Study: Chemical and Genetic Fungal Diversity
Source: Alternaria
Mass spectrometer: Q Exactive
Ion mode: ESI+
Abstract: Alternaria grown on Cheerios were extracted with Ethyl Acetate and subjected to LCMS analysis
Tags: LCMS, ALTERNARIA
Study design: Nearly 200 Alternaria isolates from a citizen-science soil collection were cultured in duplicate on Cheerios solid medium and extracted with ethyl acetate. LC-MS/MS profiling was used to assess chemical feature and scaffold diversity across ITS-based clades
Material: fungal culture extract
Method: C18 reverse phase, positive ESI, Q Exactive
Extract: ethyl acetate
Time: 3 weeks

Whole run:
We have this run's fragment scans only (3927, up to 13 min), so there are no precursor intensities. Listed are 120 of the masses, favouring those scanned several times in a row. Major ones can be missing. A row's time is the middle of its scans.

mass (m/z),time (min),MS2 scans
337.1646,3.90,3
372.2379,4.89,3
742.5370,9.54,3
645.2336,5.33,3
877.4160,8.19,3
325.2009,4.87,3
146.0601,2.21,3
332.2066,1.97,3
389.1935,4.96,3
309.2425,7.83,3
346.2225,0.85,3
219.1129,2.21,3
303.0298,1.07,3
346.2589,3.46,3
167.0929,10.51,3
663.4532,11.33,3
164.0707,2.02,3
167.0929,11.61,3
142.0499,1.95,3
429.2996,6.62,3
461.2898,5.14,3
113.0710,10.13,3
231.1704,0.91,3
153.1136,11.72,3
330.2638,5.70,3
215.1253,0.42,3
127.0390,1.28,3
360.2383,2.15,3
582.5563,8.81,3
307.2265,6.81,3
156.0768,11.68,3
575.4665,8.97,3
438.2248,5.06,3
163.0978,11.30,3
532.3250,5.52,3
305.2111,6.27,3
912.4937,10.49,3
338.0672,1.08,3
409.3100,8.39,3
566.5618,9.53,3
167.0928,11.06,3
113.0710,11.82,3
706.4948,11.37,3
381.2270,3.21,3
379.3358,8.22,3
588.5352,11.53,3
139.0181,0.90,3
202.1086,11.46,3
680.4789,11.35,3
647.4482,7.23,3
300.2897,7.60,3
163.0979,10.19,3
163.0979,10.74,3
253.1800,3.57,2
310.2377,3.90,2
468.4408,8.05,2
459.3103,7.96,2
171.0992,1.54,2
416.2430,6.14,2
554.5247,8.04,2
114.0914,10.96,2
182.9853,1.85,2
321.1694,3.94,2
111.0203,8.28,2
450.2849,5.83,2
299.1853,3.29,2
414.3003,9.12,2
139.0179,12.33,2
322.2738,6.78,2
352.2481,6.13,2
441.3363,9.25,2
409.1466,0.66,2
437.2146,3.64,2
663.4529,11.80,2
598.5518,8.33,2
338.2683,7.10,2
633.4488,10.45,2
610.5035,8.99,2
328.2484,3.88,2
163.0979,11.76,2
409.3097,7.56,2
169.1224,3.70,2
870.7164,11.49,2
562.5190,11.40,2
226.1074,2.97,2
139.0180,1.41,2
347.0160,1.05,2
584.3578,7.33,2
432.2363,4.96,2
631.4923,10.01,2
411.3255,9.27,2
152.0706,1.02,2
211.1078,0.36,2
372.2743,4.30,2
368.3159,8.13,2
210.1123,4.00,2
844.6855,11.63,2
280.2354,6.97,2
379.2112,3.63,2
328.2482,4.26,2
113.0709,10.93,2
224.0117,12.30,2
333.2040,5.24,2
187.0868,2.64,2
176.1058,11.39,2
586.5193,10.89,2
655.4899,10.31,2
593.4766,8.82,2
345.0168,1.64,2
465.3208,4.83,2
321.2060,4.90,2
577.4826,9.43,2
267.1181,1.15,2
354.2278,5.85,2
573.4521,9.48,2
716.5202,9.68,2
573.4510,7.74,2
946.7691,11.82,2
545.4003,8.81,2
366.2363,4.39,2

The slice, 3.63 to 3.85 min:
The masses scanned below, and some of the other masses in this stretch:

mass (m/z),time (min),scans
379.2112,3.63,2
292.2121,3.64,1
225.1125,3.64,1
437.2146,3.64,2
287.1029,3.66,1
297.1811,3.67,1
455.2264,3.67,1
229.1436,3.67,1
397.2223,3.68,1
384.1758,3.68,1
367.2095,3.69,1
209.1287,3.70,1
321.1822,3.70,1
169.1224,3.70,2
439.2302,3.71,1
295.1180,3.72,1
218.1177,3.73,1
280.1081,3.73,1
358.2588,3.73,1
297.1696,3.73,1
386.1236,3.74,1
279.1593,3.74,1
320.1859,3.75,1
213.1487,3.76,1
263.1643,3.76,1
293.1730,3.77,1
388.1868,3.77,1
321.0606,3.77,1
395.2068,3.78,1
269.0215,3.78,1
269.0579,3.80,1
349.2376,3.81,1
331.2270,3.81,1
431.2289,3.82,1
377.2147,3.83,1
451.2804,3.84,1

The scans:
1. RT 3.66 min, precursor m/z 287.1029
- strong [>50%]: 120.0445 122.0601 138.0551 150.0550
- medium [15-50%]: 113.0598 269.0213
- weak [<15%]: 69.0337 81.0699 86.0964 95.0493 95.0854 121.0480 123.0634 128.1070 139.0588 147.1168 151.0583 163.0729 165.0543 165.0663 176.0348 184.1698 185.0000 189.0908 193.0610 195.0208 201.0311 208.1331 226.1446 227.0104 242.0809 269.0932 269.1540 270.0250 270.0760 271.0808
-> Composition C15H15N2O4+; not identified further. Estimated probability 0.99.
Peak formulas, by exact mass:
- m/z 113.0598 C6H9O2+
- m/z 120.0445 C7H6NO+
- m/z 122.0601 C7H8NO+
- m/z 138.0551 C7H8NO2+
- m/z 150.0550 C8H8NO2+
- m/z 193.0610 C9H9N2O3+ (C6H6O lost)
- m/z 242.0809 C14H12NO3+ (CH3NO lost)
- m/z 270.0760 C15H12NO4+ (NH3 lost)

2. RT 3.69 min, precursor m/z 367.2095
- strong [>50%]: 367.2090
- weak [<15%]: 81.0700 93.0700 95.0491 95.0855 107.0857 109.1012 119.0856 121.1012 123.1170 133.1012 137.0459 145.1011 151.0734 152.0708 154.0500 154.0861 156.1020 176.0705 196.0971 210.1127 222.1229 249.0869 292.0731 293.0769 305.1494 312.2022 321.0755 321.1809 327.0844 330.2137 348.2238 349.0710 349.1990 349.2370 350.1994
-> Ion formula probably C18H32NaO6+. A better scan would help confirm this.

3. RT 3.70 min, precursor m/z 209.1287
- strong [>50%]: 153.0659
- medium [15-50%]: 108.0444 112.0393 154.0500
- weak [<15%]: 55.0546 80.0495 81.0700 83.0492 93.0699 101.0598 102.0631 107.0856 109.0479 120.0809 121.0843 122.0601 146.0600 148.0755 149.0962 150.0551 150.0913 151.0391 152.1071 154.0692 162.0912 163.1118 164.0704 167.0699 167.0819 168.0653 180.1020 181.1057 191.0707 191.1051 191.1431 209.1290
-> Ion formula probably C11H17N2O2+. Estimated probability 0.63.
Peak formulas, by exact mass:
- m/z 55.0546 C4H7+
- m/z 101.0598 C5H9O2+
- m/z 108.0444 C6H6NO+
- m/z 112.0393 C5H6NO2+ (C6H11N lost)
- m/z 120.0809 C8H10N+ (C3H7NO2 lost)
- m/z 122.0601 C7H8NO+ (C4H9NO lost)
- m/z 146.0600 C9H8NO+
- m/z 153.0659 C7H9N2O2+ (C4H8 lost)
- m/z 164.0704 C9H10NO2+ (C2H7N lost)
- m/z 180.1020 C10H14NO2+ (CH3N lost)
- m/z 209.1290 C11H17N2O2+ (precursor)

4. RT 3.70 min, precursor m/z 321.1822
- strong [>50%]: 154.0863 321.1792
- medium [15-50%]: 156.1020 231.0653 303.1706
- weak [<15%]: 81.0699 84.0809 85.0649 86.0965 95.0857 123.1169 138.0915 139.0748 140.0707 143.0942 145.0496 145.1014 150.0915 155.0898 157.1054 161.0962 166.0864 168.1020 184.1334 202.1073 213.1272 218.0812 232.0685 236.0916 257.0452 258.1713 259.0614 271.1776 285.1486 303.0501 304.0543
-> Neutral losses: H2O to 303.1706. Low-mass fragments fit 168.1020 C9H14NO2+, 166.0864 C9H12NO2+, 156.1020 C8H14NO2+, 154.0863 C8H12NO2+, 150.0915 C9H12NO+, 140.0707 C7H10NO2+, 138.0915 C8H12NO+.

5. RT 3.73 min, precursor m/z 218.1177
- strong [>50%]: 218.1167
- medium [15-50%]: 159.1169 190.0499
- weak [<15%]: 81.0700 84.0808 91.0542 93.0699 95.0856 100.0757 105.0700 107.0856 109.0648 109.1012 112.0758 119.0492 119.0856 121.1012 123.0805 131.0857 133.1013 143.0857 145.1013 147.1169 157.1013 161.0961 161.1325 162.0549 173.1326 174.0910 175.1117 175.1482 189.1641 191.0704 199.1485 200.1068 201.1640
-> Ion formula probably C13H16NO2+. Estimated probability 0.90.
Peak formulas, by exact mass:
- m/z 81.0700 C6H9+
- m/z 84.0808 C5H10N+
- m/z 91.0542 C7H7+
- m/z 93.0699 C7H9+
- m/z 95.0856 C7H11+
- m/z 100.0757 C5H10NO+
- m/z 105.0700 C8H9+
- m/z 107.0856 C8H11+
- m/z 109.0648 C7H9O+
- m/z 109.1012 C8H13+
- m/z 112.0758 C6H10NO+
- m/z 119.0492 C8H7O+ (C5H9NO lost)
- m/z 119.0856 C9H11+ (C4H5NO2 lost)
- m/z 123.0805 C8H11O+ (C5H5NO lost)
- m/z 131.0857 C10H11+ (C3H5NO2 lost)
- m/z 143.0857 C11H11+ (C2H5NO2 lost)
- m/z 145.1013 C11H13+ (C2H3NO2 lost)
- m/z 157.1013 C12H13+ (CH3NO2 lost)
- m/z 159.1169 C12H15+ (CHNO2 lost)
- m/z 161.0961 C11H13O+ (C2H3NO lost)
- m/z 162.0549 C9H8NO2+ (C4H8 lost)
- m/z 174.0910 C11H12NO+ (C2H4O lost)
- m/z 175.1117 C12H15O+ (HNCO lost)
- m/z 200.1068 C13H14NO+ (H2O lost)
- m/z 218.1167 C13H16NO2+ (precursor)

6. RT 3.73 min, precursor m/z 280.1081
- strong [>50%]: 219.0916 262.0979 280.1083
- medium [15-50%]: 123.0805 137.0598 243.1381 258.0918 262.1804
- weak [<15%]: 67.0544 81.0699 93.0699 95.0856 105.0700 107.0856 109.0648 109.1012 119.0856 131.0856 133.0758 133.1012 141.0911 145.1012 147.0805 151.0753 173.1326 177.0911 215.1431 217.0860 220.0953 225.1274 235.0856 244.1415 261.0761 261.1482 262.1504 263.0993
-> Neutral losses: H2O to 262.0979. Low-mass fragments fit 173.1326 C13H17+, 151.0753 C9H11O2+, 145.1012 C11H13+, 141.0911 C8H13O2+, 137.0598 C8H9O2+, 133.0758 C8H9N2+, 123.0805 C8H11O+, 109.1012 C8H13+, 109.0648 C7H9O+, 107.0856 C8H11+, 105.0700 C8H9+, 95.0856 C7H11+, 93.0699 C7H9+, 81.0699 C6H9+, 67.0544 C5H7+.

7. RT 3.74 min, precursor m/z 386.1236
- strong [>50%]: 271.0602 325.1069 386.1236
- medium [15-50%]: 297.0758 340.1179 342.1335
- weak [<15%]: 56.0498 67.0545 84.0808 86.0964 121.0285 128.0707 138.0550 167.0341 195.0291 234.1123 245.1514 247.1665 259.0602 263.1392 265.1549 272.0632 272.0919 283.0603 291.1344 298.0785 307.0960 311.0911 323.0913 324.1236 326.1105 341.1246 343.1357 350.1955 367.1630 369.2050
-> C20H20NO7+; most likely C20H19NO7 as [M+H]+. No structure assigned. Estimated probability 0.83.
Peak formulas, by exact mass:
- m/z 56.0498 C3H6N+
- m/z 86.0964 C5H12N+
- m/z 121.0285 C7H5O2+
- m/z 271.0602 C15H11O5+
- m/z 272.0919 C15H14NO4+
- m/z 283.0603 C16H11O5+
- m/z 297.0758 C17H13O5+ (C3H7NO2 lost)
- m/z 307.0960 C19H15O4+ (CH5NO3 lost)
- m/z 311.0911 C18H15O5+ (C2H5NO2 lost)
- m/z 324.1236 C19H18NO4+ (CH2O3 lost)
- m/z 325.1069 C19H17O5+ (CH3NO2 lost)
- m/z 340.1179 C19H18NO5+ (CH2O2 lost)
- m/z 342.1335 C19H20NO5+ (CO2 lost)
- m/z 386.1236 C20H20NO7+ (precursor)

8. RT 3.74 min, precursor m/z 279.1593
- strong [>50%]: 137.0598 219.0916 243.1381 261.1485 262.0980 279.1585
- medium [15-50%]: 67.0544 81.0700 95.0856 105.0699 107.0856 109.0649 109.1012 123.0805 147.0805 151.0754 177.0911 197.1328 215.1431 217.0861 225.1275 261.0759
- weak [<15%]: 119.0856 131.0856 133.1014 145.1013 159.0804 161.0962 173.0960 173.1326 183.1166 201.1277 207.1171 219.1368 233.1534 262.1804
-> C16H23O4+; most likely C16H22O4 as [M+H]+. No structure assigned. Estimated probability 0.84.
Peak formulas, by exact mass:
- m/z 67.0544 C5H7+
- m/z 81.0700 C6H9+
- m/z 95.0856 C7H11+
- m/z 105.0699 C8H9+
- m/z 107.0856 C8H11+
- m/z 109.0649 C7H9O+
- m/z 109.1012 C8H13+
- m/z 119.0856 C9H11+
- m/z 123.0805 C8H11O+
- m/z 131.0856 C10H11+
- m/z 137.0598 C8H9O2+
- m/z 145.1013 C11H13+
- m/z 147.0805 C10H11O+
- m/z 151.0754 C9H11O2+
- m/z 159.0804 C11H11O+
- m/z 161.0962 C11H13O+
- m/z 173.0960 C12H13O+
- m/z 173.1326 C13H17+
- m/z 177.0911 C11H13O2+
- m/z 183.1166 C14H15+
- m/z 197.1328 C15H17+
- m/z 201.1277 C14H17O+ (C2H6O3 lost)
- m/z 207.1171 C16H15+
- m/z 215.1431 C15H19O+ (CH2O2 + H2O lost)
- m/z 217.0861 C13H13O3+
- m/z 225.1275 C16H17O+ (3 H2O lost)
- m/z 233.1534 C15H21O2+ (CH2O2 lost)
- m/z 243.1381 C16H19O2+ (2 H2O lost)
- m/z 261.1485 C16H21O3+ (H2O lost)
- m/z 279.1585 C16H23O4+ (precursor)

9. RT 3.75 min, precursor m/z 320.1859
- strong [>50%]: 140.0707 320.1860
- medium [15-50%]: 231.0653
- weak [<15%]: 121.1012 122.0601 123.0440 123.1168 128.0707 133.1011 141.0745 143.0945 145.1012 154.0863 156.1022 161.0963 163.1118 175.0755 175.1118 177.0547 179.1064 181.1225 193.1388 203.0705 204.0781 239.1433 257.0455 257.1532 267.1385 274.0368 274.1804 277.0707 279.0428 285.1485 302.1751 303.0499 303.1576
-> Composition C18H26NO4+; not identified further. Estimated probability 0.99.
Peak formulas, by exact mass:
- m/z 122.0601 C7H8NO+
- m/z 123.0440 C7H7O2+
- m/z 128.0707 C6H10NO2+
- m/z 140.0707 C7H10NO2+
- m/z 154.0863 C8H12NO2+
- m/z 156.1022 C8H14NO2+
- m/z 161.0963 C11H13O+
- m/z 163.1118 C11H15O+
- m/z 175.1118 C12H15O+
- m/z 177.0547 C10H9O3+
- m/z 181.1225 C11H17O2+
- m/z 267.1385 C18H19O2+ (2 H2O + NH3 lost)
- m/z 274.1804 C17H24NO2+ (CH2O2 lost)
- m/z 285.1485 C18H21O3+ (H2O + NH3 lost)
- m/z 302.1751 C18H24NO3+ (H2O lost)
- m/z 320.1860 C18H26NO4+ (precursor)

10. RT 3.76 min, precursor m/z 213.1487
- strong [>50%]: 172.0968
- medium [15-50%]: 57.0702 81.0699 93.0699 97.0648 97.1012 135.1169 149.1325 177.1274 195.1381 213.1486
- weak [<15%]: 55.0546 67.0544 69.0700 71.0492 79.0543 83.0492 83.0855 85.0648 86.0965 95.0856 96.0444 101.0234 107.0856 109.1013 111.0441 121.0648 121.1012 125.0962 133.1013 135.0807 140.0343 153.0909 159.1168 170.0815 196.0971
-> Composition C12H21O3+; not identified further. Estimated probability 1.00.
Peak formulas, by exact mass:
- m/z 55.0546 C4H7+
- m/z 57.0702 C4H9+
- m/z 67.0544 C5H7+
- m/z 69.0700 C5H9+
- m/z 71.0492 C4H7O+
- m/z 79.0543 C6H7+
- m/z 81.0699 C6H9+
- m/z 83.0492 C5H7O+
- m/z 83.0855 C6H11+
- m/z 85.0648 C5H9O+
- m/z 93.0699 C7H9+
- m/z 95.0856 C7H11+
- m/z 97.0648 C6H9O+
- m/z 97.1012 C7H13+
- m/z 101.0234 C4H5O3+
- m/z 107.0856 C8H11+
- m/z 109.1013 C8H13+
- m/z 111.0441 C6H7O2+
- m/z 125.0962 C8H13O+ (C4H8O2 lost)
- m/z 135.0807 C9H11O+
- m/z 149.1325 C11H17+ (CH2O2 + H2O lost)
- m/z 153.0909 C9H13O2+ (C3H8O lost)
- m/z 159.1168 C12H15+ (3 H2O lost)
- m/z 177.1274 C12H17O+ (2 H2O lost)
- m/z 195.1381 C12H19O2+ (H2O lost)
- m/z 213.1486 C12H21O3+ (precursor)

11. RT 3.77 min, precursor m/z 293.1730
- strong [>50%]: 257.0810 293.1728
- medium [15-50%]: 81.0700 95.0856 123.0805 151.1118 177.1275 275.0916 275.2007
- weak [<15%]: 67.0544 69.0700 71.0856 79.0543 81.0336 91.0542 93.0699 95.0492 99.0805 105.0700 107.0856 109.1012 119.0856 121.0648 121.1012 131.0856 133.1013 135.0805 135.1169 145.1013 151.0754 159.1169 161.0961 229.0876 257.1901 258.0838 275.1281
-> C15H26NaO4+; most likely C15H26O4 as [M+Na]+. No structure assigned. Estimated probability 0.75.
Peak formulas, by exact mass:
- m/z 67.0544 C5H7+
- m/z 69.0700 C5H9+
- m/z 71.0856 C5H11+
- m/z 79.0543 C6H7+
- m/z 81.0336 C5H5O+
- m/z 81.0700 C6H9+
- m/z 91.0542 C7H7+
- m/z 93.0699 C7H9+
- m/z 95.0492 C6H7O+
- m/z 95.0856 C7H11+
- m/z 99.0805 C6H11O+
- m/z 105.0700 C8H9+
- m/z 107.0856 C8H11+
- m/z 109.1012 C8H13+
- m/z 119.0856 C9H11+
- m/z 121.0648 C8H9O+
- m/z 123.0805 C8H11O+
- m/z 131.0856 C10H11+
- m/z 135.0805 C9H11O+
- m/z 145.1013 C11H13+
- m/z 151.0754 C9H11O2+
- m/z 151.1118 C10H15O+
- m/z 159.1169 C12H15+
- m/z 161.0961 C11H13O+
- m/z 177.1275 C12H17O+
- m/z 293.1728 C15H26NaO4+ (precursor)

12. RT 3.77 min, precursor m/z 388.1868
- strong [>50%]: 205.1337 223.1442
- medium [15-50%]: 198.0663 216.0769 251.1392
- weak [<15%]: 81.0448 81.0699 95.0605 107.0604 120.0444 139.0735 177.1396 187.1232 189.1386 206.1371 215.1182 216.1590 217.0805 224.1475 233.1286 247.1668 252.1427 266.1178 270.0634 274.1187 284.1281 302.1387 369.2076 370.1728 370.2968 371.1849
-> C20H26N3O5+; most likely C20H25N3O5 as [M+H]+. No structure assigned. Estimated probability 0.92. Class: Benzene and substituted derivatives.
Peak formulas, by exact mass:
- m/z 81.0448 C4H5N2+
- m/z 107.0604 C6H7N2+
- m/z 187.1232 C12H15N2+
- m/z 198.0663 C11H8N3O+
- m/z 205.1337 C12H17N2O+
- m/z 215.1182 C13H15N2O+
- m/z 216.0769 C11H10N3O2+
- m/z 223.1442 C12H19N2O2+
- m/z 233.1286 C13H17N2O2+
- m/z 251.1392 C13H19N2O3+
- m/z 302.1387 C17H20NO4+ (C3H6N2O lost)

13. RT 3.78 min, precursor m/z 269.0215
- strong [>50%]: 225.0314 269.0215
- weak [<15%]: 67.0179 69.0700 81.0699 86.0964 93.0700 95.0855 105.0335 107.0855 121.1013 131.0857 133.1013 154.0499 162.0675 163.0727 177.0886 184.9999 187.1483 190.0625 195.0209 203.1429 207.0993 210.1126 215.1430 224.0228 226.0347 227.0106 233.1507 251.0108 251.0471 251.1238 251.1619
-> Likely metal adduct ion. Estimated probability 0.59.

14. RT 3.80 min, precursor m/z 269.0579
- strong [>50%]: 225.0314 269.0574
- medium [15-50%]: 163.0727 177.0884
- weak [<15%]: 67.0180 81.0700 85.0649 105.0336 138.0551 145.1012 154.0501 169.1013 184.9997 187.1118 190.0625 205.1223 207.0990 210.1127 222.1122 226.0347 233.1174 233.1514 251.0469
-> Ion formula probably C13H14ClO4+. Estimated probability 0.67.
Candidates for C13H13ClO4 [M+H]+, with the chance of each:
- Cc1cc(O)c2c(=O)cc(CC(C)O)oc2c1Cl (0.18)
- Cc1cc(O)c(Cl)c2oc(CC(C)O)cc(=O)c12 (in silico) (0.04)
- Cc1c(Cl)c(O)cc2oc(CC(C)O)cc(=O)c12 (in silico) (0.03)
- none of these (0.75)
Peak formulas, by exact mass:
- m/z 225.0314 C11H10ClO3+ (C2H4O lost)
- m/z 251.0469 C13H12ClO3+ (H2O lost)
- m/z 269.0574 C13H14ClO4+ (precursor)

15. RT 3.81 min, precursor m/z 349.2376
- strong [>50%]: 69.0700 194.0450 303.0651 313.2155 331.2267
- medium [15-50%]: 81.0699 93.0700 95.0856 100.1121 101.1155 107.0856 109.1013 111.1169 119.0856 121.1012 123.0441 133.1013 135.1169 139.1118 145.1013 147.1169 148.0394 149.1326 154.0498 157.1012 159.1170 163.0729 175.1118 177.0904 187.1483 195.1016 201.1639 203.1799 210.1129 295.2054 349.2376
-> Composition C21H33O4+; not identified further. Estimated probability 0.98.
Candidates for C21H32O4 [M+H]+, with the chance of each:
- CC(C)=CCCC(C)C1(O)CCC2(C)OC3=C(CC21)C(=O)C(O)CC3 (0.08)
- Tricycloalternarene I, CC(C)=CCCC(C)(O)C1CCC2(C)OC3=C(CC12)C(=O)C(O)CC3 (0.04)
- none of these (0.88)
Peak formulas, by exact mass:
- m/z 69.0700 C5H9+
- m/z 81.0699 C6H9+
- m/z 93.0700 C7H9+
- m/z 95.0856 C7H11+
- m/z 107.0856 C8H11+
- m/z 109.1013 C8H13+
- m/z 111.1169 C8H15+
- m/z 119.0856 C9H11+
- m/z 123.0441 C7H7O2+
- m/z 139.1118 C9H15O+
- m/z 145.1013 C11H13+
- m/z 149.1326 C11H17+
- m/z 157.1012 C12H13+
- m/z 159.1170 C12H15+
- m/z 175.1118 C12H15O+
- m/z 177.0904 C11H13O2+
- m/z 187.1483 C14H19+
- m/z 195.1016 C11H15O3+
- m/z 201.1639 C15H21+
- m/z 203.1799 C15H23+
- m/z 295.2054 C21H27O+ (3 H2O lost)
- m/z 313.2155 C21H29O2+ (2 H2O lost)
- m/z 331.2267 C21H31O3+ (H2O lost)
- m/z 349.2376 C21H33O4+ (precursor)

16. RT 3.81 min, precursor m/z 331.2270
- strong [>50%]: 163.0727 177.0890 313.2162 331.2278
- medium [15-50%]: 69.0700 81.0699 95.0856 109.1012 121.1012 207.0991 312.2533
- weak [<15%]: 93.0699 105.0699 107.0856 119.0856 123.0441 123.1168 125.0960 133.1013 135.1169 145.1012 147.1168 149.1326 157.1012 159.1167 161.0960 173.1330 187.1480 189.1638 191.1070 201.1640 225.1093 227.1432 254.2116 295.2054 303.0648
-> Ion formula probably C21H31O3+. Estimated probability 0.83.
Peak formulas, by exact mass:
- m/z 69.0700 C5H9+
- m/z 81.0699 C6H9+
- m/z 93.0699 C7H9+
- m/z 95.0856 C7H11+
- m/z 105.0699 C8H9+
- m/z 107.0856 C8H11+
- m/z 109.1012 C8H13+
- m/z 119.0856 C9H11+
- m/z 123.0441 C7H7O2+
- m/z 123.1168 C9H15+
- m/z 125.0960 C8H13O+
- m/z 145.1012 C11H13+
- m/z 149.1326 C11H17+
- m/z 157.1012 C12H13+
- m/z 159.1167 C12H15+
- m/z 161.0960 C11H13O+
- m/z 173.1330 C13H17+
- m/z 187.1480 C14H19+
- m/z 189.1638 C14H21+
- m/z 191.1070 C12H15O2+
- m/z 201.1640 C15H21+
- m/z 227.1432 C16H19O+
- m/z 295.2054 C21H27O+ (2 H2O lost)
- m/z 313.2162 C21H29O2+ (H2O lost)
- m/z 331.2278 C21H31O3+ (precursor)

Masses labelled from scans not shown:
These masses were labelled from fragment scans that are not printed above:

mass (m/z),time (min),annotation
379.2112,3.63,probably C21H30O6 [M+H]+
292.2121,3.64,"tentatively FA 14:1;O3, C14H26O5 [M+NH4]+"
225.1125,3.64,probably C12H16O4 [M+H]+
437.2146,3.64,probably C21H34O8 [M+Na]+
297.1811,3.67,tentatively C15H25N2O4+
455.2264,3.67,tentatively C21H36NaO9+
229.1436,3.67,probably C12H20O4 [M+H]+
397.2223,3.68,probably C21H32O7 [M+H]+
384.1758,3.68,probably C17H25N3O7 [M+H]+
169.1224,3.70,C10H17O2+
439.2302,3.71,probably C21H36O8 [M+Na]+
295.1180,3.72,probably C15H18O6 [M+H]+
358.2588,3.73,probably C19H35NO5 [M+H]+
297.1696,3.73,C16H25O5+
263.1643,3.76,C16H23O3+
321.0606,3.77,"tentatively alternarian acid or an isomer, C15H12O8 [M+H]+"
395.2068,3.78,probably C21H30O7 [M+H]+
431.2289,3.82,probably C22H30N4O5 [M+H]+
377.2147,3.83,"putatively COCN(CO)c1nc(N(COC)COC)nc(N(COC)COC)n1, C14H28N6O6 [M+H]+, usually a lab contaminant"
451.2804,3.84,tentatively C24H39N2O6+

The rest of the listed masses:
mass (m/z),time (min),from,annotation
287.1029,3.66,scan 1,C15H15N2O4+
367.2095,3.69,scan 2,tentatively C18H32NaO6+
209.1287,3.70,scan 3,tentatively C11H17N2O2+
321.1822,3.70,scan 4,unknown
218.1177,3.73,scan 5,tentatively C13H16NO2+
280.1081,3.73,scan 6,unknown
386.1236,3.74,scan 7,probably C20H19NO7 [M+H]+
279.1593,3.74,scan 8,probably C16H22O4 [M+H]+
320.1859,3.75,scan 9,C18H26NO4+
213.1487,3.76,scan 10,C12H21O3+
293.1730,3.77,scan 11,probably C15H26O4 [M+Na]+
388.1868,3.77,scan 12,probably C20H25N3O5 [M+H]+
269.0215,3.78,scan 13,probably a metal adduct ion
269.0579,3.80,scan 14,tentatively C13H14ClO4+
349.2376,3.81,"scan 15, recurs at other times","C21H33O4+ (perhaps background, or a peak's tail)"
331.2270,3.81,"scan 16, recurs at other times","tentatively C21H31O3+ (perhaps background, or a peak's tail)"